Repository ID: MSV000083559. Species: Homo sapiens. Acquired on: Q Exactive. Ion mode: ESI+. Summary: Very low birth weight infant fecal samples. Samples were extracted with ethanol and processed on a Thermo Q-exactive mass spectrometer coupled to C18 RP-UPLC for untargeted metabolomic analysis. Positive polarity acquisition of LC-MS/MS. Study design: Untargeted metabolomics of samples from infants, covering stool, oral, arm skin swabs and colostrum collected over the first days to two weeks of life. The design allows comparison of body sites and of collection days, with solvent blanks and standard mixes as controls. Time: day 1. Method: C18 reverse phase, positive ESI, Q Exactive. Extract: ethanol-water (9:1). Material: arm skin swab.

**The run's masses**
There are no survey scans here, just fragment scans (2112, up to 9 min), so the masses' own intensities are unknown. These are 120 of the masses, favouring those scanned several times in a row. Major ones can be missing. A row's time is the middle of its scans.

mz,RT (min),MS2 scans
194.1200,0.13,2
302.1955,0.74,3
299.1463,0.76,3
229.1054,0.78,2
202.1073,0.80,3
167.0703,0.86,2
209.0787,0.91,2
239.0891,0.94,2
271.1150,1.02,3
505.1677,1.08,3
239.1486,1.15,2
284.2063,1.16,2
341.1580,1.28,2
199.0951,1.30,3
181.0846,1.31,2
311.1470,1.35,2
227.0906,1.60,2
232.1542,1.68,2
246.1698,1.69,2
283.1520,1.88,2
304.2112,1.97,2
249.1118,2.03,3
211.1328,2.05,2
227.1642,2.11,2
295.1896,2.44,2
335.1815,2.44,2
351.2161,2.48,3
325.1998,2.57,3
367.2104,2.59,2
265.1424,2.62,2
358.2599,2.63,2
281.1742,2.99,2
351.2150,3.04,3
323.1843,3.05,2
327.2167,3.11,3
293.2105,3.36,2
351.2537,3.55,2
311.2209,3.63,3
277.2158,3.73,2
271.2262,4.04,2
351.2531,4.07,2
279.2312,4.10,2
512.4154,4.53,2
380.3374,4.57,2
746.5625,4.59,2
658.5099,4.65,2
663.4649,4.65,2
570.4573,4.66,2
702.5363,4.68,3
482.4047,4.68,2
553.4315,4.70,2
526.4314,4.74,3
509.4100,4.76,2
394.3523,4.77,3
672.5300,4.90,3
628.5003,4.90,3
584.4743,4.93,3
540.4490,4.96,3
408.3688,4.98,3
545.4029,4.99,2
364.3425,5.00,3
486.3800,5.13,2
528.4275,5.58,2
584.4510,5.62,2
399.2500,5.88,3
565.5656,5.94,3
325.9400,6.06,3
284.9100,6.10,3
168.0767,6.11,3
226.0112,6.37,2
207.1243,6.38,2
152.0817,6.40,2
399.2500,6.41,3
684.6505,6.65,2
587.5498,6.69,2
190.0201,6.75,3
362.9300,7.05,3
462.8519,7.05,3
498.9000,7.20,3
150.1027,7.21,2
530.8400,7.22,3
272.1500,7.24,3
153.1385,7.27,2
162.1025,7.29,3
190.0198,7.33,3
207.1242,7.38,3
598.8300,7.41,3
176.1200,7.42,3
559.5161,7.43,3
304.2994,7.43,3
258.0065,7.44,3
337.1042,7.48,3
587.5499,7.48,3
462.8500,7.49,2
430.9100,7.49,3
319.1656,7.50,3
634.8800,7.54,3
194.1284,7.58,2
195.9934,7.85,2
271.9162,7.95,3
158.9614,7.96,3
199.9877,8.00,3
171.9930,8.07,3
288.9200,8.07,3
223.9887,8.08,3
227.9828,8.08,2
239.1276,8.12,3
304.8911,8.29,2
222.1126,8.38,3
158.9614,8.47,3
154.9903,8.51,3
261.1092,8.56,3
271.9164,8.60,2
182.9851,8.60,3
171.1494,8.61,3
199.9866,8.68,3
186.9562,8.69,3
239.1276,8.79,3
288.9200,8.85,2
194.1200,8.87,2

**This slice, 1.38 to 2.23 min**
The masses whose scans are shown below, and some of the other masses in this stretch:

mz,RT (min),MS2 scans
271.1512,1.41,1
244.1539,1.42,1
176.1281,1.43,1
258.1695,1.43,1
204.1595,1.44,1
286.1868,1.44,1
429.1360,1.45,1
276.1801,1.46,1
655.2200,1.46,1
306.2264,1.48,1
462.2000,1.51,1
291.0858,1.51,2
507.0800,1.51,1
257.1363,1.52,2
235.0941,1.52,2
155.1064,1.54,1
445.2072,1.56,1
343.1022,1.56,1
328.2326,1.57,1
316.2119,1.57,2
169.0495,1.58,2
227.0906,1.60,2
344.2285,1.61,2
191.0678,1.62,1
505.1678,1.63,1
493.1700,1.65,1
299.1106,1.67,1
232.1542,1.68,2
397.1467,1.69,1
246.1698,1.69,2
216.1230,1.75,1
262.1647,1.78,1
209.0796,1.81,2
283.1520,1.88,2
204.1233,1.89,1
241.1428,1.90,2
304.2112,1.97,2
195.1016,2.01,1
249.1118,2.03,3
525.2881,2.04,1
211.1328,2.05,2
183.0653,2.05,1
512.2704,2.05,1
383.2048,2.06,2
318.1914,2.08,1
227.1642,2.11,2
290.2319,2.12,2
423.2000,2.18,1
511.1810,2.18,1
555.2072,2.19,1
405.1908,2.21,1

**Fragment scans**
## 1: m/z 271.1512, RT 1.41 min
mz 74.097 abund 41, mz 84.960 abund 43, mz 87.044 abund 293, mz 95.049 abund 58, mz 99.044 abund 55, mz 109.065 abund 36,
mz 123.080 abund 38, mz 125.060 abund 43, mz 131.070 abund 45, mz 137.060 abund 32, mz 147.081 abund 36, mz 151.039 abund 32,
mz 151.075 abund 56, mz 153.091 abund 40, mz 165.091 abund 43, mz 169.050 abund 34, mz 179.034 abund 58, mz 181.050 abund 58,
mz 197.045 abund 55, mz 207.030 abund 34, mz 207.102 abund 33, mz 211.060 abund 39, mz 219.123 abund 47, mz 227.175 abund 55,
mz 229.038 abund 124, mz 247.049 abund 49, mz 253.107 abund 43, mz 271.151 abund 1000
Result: Best ion formula, uncertain: C12H24NaO5+. Estimated probability 0.56.
Fragment ions:
m/z 87.044 C4H7O2+
m/z 95.049 C6H7O+
m/z 99.044 C5H7O2+
m/z 109.065 C7H9O+
m/z 125.060 C7H9O2+
m/z 131.070 C6H11O3+
m/z 137.060 C8H9O2+
m/z 147.081 C10H11O+
m/z 151.075 C9H11O2+
m/z 153.091 C9H13O2+
m/z 165.091 C10H13O2+
m/z 219.123 C10H19O5+ (C2H5Na lost)
m/z 271.151 C12H24NaO5+ (precursor)

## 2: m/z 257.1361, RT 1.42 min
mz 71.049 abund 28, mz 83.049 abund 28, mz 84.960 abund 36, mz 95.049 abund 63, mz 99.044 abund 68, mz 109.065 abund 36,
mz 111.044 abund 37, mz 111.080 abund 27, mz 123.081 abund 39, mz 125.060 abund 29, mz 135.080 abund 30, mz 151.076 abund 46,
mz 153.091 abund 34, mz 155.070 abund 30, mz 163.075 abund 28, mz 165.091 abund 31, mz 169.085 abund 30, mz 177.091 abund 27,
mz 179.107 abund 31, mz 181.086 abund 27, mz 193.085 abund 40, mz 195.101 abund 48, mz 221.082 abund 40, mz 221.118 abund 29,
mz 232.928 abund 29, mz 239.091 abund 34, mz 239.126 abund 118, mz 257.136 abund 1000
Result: Best ion formula, uncertain: C11H22NaO5+. Estimated probability 0.64.
Fragment ions:
m/z 71.049 C4H7O+
m/z 83.049 C5H7O+
m/z 95.049 C6H7O+
m/z 99.044 C5H7O2+
m/z 109.065 C7H9O+
m/z 111.044 C6H7O2+
m/z 111.080 C7H11O+
m/z 125.060 C7H9O2+
m/z 135.080 C9H11O+
m/z 151.076 C9H11O2+
m/z 153.091 C9H13O2+
m/z 155.070 C8H11O3+
m/z 165.091 C10H13O2+
m/z 169.085 C9H13O3+
m/z 179.107 C11H15O2+
m/z 239.126 C11H20NaO4+ (H2O lost)
m/z 257.136 C11H22NaO5+ (precursor)

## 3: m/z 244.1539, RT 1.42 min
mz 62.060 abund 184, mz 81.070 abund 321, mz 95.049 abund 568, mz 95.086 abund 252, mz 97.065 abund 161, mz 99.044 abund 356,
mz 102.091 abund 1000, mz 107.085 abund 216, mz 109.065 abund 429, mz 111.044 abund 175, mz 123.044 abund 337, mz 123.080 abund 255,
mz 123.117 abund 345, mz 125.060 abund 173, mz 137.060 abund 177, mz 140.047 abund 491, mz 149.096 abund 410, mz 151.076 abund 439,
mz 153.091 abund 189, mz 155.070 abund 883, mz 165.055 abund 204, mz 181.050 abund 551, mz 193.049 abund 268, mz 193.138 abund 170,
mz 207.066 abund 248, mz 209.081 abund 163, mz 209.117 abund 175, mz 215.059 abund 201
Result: Best ion formula, uncertain: C12H22NO4+. Estimated probability 0.81.
Fragment ions:
m/z 81.070 C6H9+
m/z 95.049 C6H7O+
m/z 95.086 C7H11+
m/z 97.065 C6H9O+
m/z 99.044 C5H7O2+
m/z 107.085 C8H11+
m/z 109.065 C7H9O+
m/z 111.044 C6H7O2+
m/z 123.044 C7H7O2+
m/z 123.117 C9H15+
m/z 125.060 C7H9O2+
m/z 140.047 C7H8O3+•
m/z 149.096 C10H13O+
m/z 151.076 C9H11O2+
m/z 153.091 C9H13O2+ (C3H9NO2 lost)
m/z 155.070 C8H11O3+ (C4H11NO lost)
m/z 209.117 C12H17O3+ (H2O + NH3 lost)

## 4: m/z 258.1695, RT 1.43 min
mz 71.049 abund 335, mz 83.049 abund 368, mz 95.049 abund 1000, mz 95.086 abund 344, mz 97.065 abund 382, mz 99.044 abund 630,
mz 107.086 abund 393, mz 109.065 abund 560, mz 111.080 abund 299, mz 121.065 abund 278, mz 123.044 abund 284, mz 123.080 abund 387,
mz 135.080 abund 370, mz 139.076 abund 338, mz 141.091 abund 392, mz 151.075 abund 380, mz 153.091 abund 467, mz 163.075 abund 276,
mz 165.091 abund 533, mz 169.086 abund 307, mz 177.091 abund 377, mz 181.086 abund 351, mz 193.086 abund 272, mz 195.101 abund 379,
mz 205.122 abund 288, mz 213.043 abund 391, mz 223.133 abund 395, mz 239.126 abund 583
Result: Best ion formula, uncertain: C13H24NO4+. This scan alone may not settle the call. Estimated probability 0.82.
Fragment ions:
m/z 71.049 C4H7O+
m/z 83.049 C5H7O+
m/z 95.049 C6H7O+
m/z 95.086 C7H11+
m/z 97.065 C6H9O+
m/z 99.044 C5H7O2+
m/z 107.086 C8H11+
m/z 109.065 C7H9O+
m/z 111.080 C7H11O+
m/z 121.065 C8H9O+
m/z 123.044 C7H7O2+
m/z 135.080 C9H11O+
m/z 139.076 C8H11O2+
m/z 141.091 C8H13O2+
m/z 153.091 C9H13O2+
m/z 163.075 C10H11O2+
m/z 165.091 C10H13O2+
m/z 169.086 C9H13O3+ (C4H11NO lost)
m/z 177.091 C11H13O2+
m/z 181.086 C10H13O3+
m/z 195.101 C11H15O3+
m/z 205.122 C13H17O2+ (2 H2O + NH3 lost)
m/z 223.133 C13H19O3+ (H2O + NH3 lost)

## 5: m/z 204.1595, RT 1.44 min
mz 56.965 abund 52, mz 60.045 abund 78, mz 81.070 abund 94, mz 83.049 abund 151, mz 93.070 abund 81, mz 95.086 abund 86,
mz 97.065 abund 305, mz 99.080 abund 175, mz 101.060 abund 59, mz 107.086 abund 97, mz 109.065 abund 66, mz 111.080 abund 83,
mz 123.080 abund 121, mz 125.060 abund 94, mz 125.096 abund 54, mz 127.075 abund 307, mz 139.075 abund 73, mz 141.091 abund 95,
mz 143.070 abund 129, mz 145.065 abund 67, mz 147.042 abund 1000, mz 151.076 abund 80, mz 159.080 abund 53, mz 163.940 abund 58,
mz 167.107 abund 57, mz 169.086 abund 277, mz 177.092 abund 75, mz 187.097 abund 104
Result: C10H22NO3+; most likely C10H18O3 as [M+NH4]+. No structure assigned. Much of the strong signal is not assigned to this ion.

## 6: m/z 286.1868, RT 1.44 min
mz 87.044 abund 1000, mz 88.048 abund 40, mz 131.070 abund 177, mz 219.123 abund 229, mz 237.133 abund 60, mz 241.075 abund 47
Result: Best ion formula, uncertain: C11H28NO7+. Estimated probability 0.71.
Fragment ions:
m/z 87.044 C4H7O2+
m/z 131.070 C6H11O3+
m/z 219.123 C10H19O5+
m/z 237.133 C10H21O6+
Structure candidates for C11H24O7 [M+NH4]+, most likely first:
15% COC(O)COCCOCCOCCOCCO
85% none of these

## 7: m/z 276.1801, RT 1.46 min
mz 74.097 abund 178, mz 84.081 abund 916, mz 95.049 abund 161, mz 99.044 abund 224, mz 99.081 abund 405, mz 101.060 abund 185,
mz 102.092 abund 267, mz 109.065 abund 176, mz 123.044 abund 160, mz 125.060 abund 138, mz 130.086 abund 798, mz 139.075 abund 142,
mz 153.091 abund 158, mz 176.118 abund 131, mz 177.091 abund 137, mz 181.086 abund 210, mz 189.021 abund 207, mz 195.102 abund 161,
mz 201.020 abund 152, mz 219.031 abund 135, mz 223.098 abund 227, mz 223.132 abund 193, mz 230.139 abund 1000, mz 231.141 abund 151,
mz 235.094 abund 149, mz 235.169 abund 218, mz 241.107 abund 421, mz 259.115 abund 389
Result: Ion formula C13H26NO5+; adduct and structure open. This scan alone may not settle the call. Estimated probability 0.93.
Fragment ions:
m/z 74.097 C4H12N+
m/z 84.081 C5H10N+
m/z 95.049 C6H7O+
m/z 99.044 C5H7O2+
m/z 99.081 C6H11O+
m/z 101.060 C5H9O2+
m/z 102.092 C5H12NO+
m/z 109.065 C7H9O+
m/z 123.044 C7H7O2+
m/z 125.060 C7H9O2+
m/z 130.086 C6H12NO2+
m/z 139.075 C8H11O2+
m/z 177.091 C11H13O2+
m/z 181.086 C10H13O3+
m/z 195.102 C11H15O3+
m/z 223.132 C13H19O3+ (2 H2O + NH3 lost)
m/z 230.139 C11H20NO4+ (C2H6O lost)

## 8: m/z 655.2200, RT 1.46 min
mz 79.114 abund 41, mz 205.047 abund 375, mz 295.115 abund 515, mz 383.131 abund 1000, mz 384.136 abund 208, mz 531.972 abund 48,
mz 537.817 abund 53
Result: C28H40NaO16+; most likely C28H40O16 as [M+Na]+. No structure assigned. This scan alone may not settle the call. Estimated probability 0.77.
Fragment ions:
m/z 205.047 C9H10NaO4+
m/z 295.115 C13H20NaO6+
m/z 383.131 C16H24NaO9+

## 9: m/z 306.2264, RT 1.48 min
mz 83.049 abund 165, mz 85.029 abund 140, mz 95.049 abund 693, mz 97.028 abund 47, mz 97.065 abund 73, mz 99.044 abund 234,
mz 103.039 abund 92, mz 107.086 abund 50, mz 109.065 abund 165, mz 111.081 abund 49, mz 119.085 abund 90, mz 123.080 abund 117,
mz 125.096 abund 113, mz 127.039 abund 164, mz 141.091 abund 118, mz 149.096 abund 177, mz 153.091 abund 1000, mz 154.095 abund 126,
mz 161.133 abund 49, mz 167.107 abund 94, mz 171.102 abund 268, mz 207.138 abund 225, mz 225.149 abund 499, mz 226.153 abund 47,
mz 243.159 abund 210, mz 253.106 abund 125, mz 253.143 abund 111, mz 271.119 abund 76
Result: Best ion formula, uncertain: C15H32NO5+. Estimated probability 0.69.
Fragment ions:
m/z 83.049 C5H7O+
m/z 85.029 C4H5O2+
m/z 95.049 C6H7O+
m/z 97.028 C5H5O2+
m/z 97.065 C6H9O+
m/z 99.044 C5H7O2+
m/z 103.039 C4H7O3+
m/z 107.086 C8H11+
m/z 109.065 C7H9O+
m/z 111.081 C7H11O+
m/z 119.085 C9H11+
m/z 127.039 C6H7O3+
m/z 141.091 C8H13O2+
m/z 149.096 C10H13O+
m/z 153.091 C9H13O2+
m/z 161.133 C12H17+
m/z 167.107 C10H15O2+
m/z 207.138 C13H19O2+
m/z 225.149 C13H21O3+
m/z 243.159 C13H23O4+

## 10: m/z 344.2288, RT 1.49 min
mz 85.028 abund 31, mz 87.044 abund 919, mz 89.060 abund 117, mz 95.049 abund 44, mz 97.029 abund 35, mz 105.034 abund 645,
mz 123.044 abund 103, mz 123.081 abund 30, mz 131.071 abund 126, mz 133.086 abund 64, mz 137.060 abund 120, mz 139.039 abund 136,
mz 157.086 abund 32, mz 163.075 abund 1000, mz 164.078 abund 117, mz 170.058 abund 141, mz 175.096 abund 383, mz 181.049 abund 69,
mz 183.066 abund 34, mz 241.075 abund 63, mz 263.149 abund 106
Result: Likely heptaethylene glycol, OCCOCCOCCOCCOCCOCCOCCO (C14H30O8, [M+NH4]+). Estimated probability 0.70.
Fragment ions:
m/z 87.044 C4H7O2+
m/z 89.060 C4H9O2+
m/z 95.049 C6H7O+
m/z 105.034 C7H5O+
m/z 123.044 C7H7O2+
m/z 131.071 C6H11O3+
m/z 133.086 C6H13O3+
m/z 137.060 C8H9O2+
m/z 139.039 C7H7O3+
m/z 163.075 C10H11O2+
m/z 170.058 C8H10O4+•
m/z 175.096 C8H15O4+
m/z 263.149 C12H23O6+
Structure candidates for C14H30O8 [M+NH4]+, most likely first:
70% heptaethylene glycol, OCCOCCOCCOCCOCCOCCOCCO
30% none of these

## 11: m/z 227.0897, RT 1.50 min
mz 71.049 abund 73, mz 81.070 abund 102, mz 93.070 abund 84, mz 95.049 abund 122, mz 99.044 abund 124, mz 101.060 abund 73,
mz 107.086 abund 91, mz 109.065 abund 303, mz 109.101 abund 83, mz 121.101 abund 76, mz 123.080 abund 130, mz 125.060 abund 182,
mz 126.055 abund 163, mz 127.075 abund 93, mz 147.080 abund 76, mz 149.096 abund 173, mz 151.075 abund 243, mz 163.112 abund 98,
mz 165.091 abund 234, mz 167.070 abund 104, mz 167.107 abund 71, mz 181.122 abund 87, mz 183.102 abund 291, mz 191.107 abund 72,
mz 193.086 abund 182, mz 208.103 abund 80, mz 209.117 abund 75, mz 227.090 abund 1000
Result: C9H16NaO5+; most likely C9H16O5 as [M+Na]+. No structure assigned. Another ion of the same compound would help confirm this. Estimated probability 0.89.
Fragment ions:
m/z 71.049 C4H7O+
m/z 81.070 C6H9+
m/z 93.070 C7H9+
m/z 95.049 C6H7O+
m/z 99.044 C5H7O2+
m/z 101.060 C5H9O2+
m/z 107.086 C8H11+
m/z 109.065 C7H9O+
m/z 109.101 C8H13+
m/z 125.060 C7H9O2+
m/z 127.075 C7H11O2+
m/z 151.075 C9H11O2+
m/z 167.070 C9H11O3+
m/z 227.090 C9H16NaO5+ (precursor)

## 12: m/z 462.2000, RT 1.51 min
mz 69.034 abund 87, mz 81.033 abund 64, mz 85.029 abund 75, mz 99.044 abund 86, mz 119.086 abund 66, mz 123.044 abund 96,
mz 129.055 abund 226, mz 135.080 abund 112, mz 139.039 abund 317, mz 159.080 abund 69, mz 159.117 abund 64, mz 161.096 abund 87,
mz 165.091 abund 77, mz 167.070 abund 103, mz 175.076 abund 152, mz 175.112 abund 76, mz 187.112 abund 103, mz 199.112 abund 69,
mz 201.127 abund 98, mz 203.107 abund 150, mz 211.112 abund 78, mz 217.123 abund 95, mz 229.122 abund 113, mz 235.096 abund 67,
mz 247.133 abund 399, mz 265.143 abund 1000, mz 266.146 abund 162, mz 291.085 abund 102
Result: Small ions: 159.117 C12H15+, 119.086 C9H11+, 85.029 C4H5O2+, 69.034 C4H5O+.

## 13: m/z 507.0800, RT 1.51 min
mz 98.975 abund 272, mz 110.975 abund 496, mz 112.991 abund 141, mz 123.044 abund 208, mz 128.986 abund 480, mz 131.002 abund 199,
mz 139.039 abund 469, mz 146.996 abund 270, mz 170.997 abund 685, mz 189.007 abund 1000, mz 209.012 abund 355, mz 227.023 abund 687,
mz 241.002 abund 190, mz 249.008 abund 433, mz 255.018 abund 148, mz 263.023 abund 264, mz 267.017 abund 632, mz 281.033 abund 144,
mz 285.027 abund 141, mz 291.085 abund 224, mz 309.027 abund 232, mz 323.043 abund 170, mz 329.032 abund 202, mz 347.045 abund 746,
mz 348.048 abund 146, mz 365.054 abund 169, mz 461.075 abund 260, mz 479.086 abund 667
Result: Reads as metal adduct ion. Estimated probability 0.75.

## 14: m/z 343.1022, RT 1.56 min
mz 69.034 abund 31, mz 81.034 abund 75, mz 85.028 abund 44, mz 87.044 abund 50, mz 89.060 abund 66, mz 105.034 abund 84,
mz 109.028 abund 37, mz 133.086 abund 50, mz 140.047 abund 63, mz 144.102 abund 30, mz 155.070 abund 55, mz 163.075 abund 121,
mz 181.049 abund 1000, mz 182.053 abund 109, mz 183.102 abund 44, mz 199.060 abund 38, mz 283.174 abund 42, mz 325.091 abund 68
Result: [M+H-H2O]+ of C15H20O10; a weak lead is COc1cc(C(=O)OCC2OC(O)C(O)C(O)C2O)cc(OC)c1O or something close to it. Estimated probability 0.55. Likely class: Tannins.
Fragment ions:
m/z 81.034 C5H5O+
m/z 85.028 C4H5O2+
m/z 87.044 C4H7O2+
m/z 89.060 C4H9O2+
m/z 105.034 C7H5O+
m/z 133.086 C6H13O3+
m/z 155.070 C8H11O3+
m/z 163.075 C10H11O2+
m/z 181.049 C9H9O4+
m/z 183.102 C10H15O3+
m/z 325.091 C15H17O8+ (H2O lost)

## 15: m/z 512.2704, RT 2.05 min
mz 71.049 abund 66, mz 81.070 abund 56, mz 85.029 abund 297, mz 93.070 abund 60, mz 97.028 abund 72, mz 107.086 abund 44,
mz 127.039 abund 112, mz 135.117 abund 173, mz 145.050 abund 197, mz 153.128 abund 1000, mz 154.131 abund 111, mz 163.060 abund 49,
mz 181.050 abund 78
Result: C22H42NO12+; most likely C22H38O12 as [M+NH4]+. No structure assigned. Estimated probability 0.98.
Fragment ions:
m/z 71.049 C4H7O+
m/z 81.070 C6H9+
m/z 85.029 C4H5O2+
m/z 93.070 C7H9+
m/z 97.028 C5H5O2+
m/z 107.086 C8H11+
m/z 127.039 C6H7O3+
m/z 135.117 C10H15+
m/z 145.050 C6H9O4+
m/z 153.128 C10H17O+
m/z 163.060 C6H11O5+
m/z 181.050 C9H9O4+

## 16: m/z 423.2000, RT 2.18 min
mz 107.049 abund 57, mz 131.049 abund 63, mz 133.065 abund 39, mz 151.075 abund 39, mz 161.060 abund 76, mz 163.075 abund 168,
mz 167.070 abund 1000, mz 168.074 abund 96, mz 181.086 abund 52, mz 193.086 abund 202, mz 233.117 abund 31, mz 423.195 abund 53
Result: Ion formula C22H31O8+; adduct and structure open. Estimated probability 1.00. Likely class: Dibenzylbutane lignans. May be an in-source fragment.
Fragment ions:
m/z 107.049 C7H7O+
m/z 131.049 C9H7O+
m/z 161.060 C10H9O2+
m/z 163.075 C10H11O2+
m/z 167.070 C9H11O3+
m/z 181.086 C10H13O3+
m/z 193.086 C11H13O3+

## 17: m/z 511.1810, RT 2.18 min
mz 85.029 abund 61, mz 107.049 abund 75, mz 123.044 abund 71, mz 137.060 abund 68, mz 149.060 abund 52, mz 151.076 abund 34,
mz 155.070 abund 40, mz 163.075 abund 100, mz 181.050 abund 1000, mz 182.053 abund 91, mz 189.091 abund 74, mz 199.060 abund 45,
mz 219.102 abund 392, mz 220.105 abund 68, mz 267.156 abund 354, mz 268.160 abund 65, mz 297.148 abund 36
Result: C24H31O12+; most likely C24H30O12 as [M+H]+. No structure assigned. Estimated probability 0.94. Likely class: Tannins.
Fragment ions:
m/z 85.029 C4H5O2+
m/z 107.049 C7H7O+
m/z 123.044 C7H7O2+
m/z 137.060 C8H9O2+
m/z 149.060 C9H9O2+
m/z 155.070 C8H11O3+
m/z 163.075 C10H11O2+
m/z 181.050 C9H9O4+
m/z 189.091 C12H13O2+
m/z 199.060 C9H11O5+
m/z 219.102 C13H15O3+

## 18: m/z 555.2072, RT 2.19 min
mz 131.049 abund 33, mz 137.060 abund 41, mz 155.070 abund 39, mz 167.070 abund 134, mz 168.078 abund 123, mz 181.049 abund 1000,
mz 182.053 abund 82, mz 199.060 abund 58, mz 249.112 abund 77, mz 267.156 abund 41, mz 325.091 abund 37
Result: C26H35O13+; most likely C26H34O13 as [M+H]+. No structure assigned. Estimated probability 0.99. Likely class: Tannins.
Fragment ions:
m/z 137.060 C8H9O2+
m/z 167.070 C9H11O3+
m/z 168.078 C9H12O3+•
m/z 181.049 C9H9O4+
m/z 199.060 C9H11O5+
m/z 249.112 C14H17O4+
Structure candidates for C26H34O13 [M+H]+, most likely first:
13% COc1cc(C(=O)OCC2OC(Oc3c(OC)cc(CCCO)cc3OC)C(O)C(O)C2O)cc(OC)c1O (in silico)
87% none of these

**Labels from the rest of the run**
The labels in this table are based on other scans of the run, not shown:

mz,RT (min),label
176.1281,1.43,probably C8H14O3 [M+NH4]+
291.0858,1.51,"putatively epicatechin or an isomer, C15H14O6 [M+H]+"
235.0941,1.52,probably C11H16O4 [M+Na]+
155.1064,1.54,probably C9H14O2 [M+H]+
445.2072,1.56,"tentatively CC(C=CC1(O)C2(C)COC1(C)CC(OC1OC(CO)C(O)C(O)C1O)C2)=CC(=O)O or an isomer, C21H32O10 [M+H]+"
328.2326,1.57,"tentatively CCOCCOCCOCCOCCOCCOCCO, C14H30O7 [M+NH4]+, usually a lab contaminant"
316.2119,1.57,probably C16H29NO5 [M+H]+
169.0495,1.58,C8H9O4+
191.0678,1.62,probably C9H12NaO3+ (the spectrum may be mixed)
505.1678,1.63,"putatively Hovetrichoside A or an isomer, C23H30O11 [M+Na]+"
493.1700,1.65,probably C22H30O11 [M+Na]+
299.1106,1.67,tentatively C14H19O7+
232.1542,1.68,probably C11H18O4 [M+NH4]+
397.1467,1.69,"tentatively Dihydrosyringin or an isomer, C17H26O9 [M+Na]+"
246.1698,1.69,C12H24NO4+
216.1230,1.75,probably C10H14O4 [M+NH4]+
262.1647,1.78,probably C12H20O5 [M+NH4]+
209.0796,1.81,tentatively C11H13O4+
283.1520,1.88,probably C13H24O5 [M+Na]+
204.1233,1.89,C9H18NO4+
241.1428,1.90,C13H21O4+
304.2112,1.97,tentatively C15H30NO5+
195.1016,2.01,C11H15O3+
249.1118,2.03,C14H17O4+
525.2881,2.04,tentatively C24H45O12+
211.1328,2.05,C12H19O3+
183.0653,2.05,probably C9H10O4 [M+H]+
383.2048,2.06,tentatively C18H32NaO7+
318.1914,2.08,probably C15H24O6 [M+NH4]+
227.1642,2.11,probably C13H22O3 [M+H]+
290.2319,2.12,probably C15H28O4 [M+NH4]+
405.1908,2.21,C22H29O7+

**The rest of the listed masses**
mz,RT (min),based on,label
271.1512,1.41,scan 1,tentatively C12H24NaO5+
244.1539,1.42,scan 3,tentatively C12H22NO4+
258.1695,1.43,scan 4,tentatively C13H24NO4+
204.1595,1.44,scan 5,probably C10H18O3 [M+NH4]+ (the spectrum may be mixed)
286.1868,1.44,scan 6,tentatively C11H28NO7+
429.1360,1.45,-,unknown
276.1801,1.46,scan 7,probably C13H26NO5+
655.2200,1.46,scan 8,probably C28H40O16 [M+Na]+
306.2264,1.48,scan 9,tentatively C15H32NO5+
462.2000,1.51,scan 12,unknown
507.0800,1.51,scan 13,probably a metal adduct ion
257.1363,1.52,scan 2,tentatively C11H22NaO5+
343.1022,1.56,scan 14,"tentatively COc1cc(C(=O)OCC2OC(O)C(O)C(O)C2O)cc(OC)c1O or an isomer, C15H20O10 [M+H-H2O]+"
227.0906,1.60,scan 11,probably C9H16O5 [M+Na]+
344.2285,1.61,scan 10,"likely heptaethylene glycol, C14H30O8 [M+NH4]+, usually a lab contaminant"
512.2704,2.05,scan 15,probably C22H38O12 [M+NH4]+
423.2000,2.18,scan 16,C22H31O8+
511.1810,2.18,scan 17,probably C24H30O12 [M+H]+
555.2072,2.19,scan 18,probably C26H34O13 [M+H]+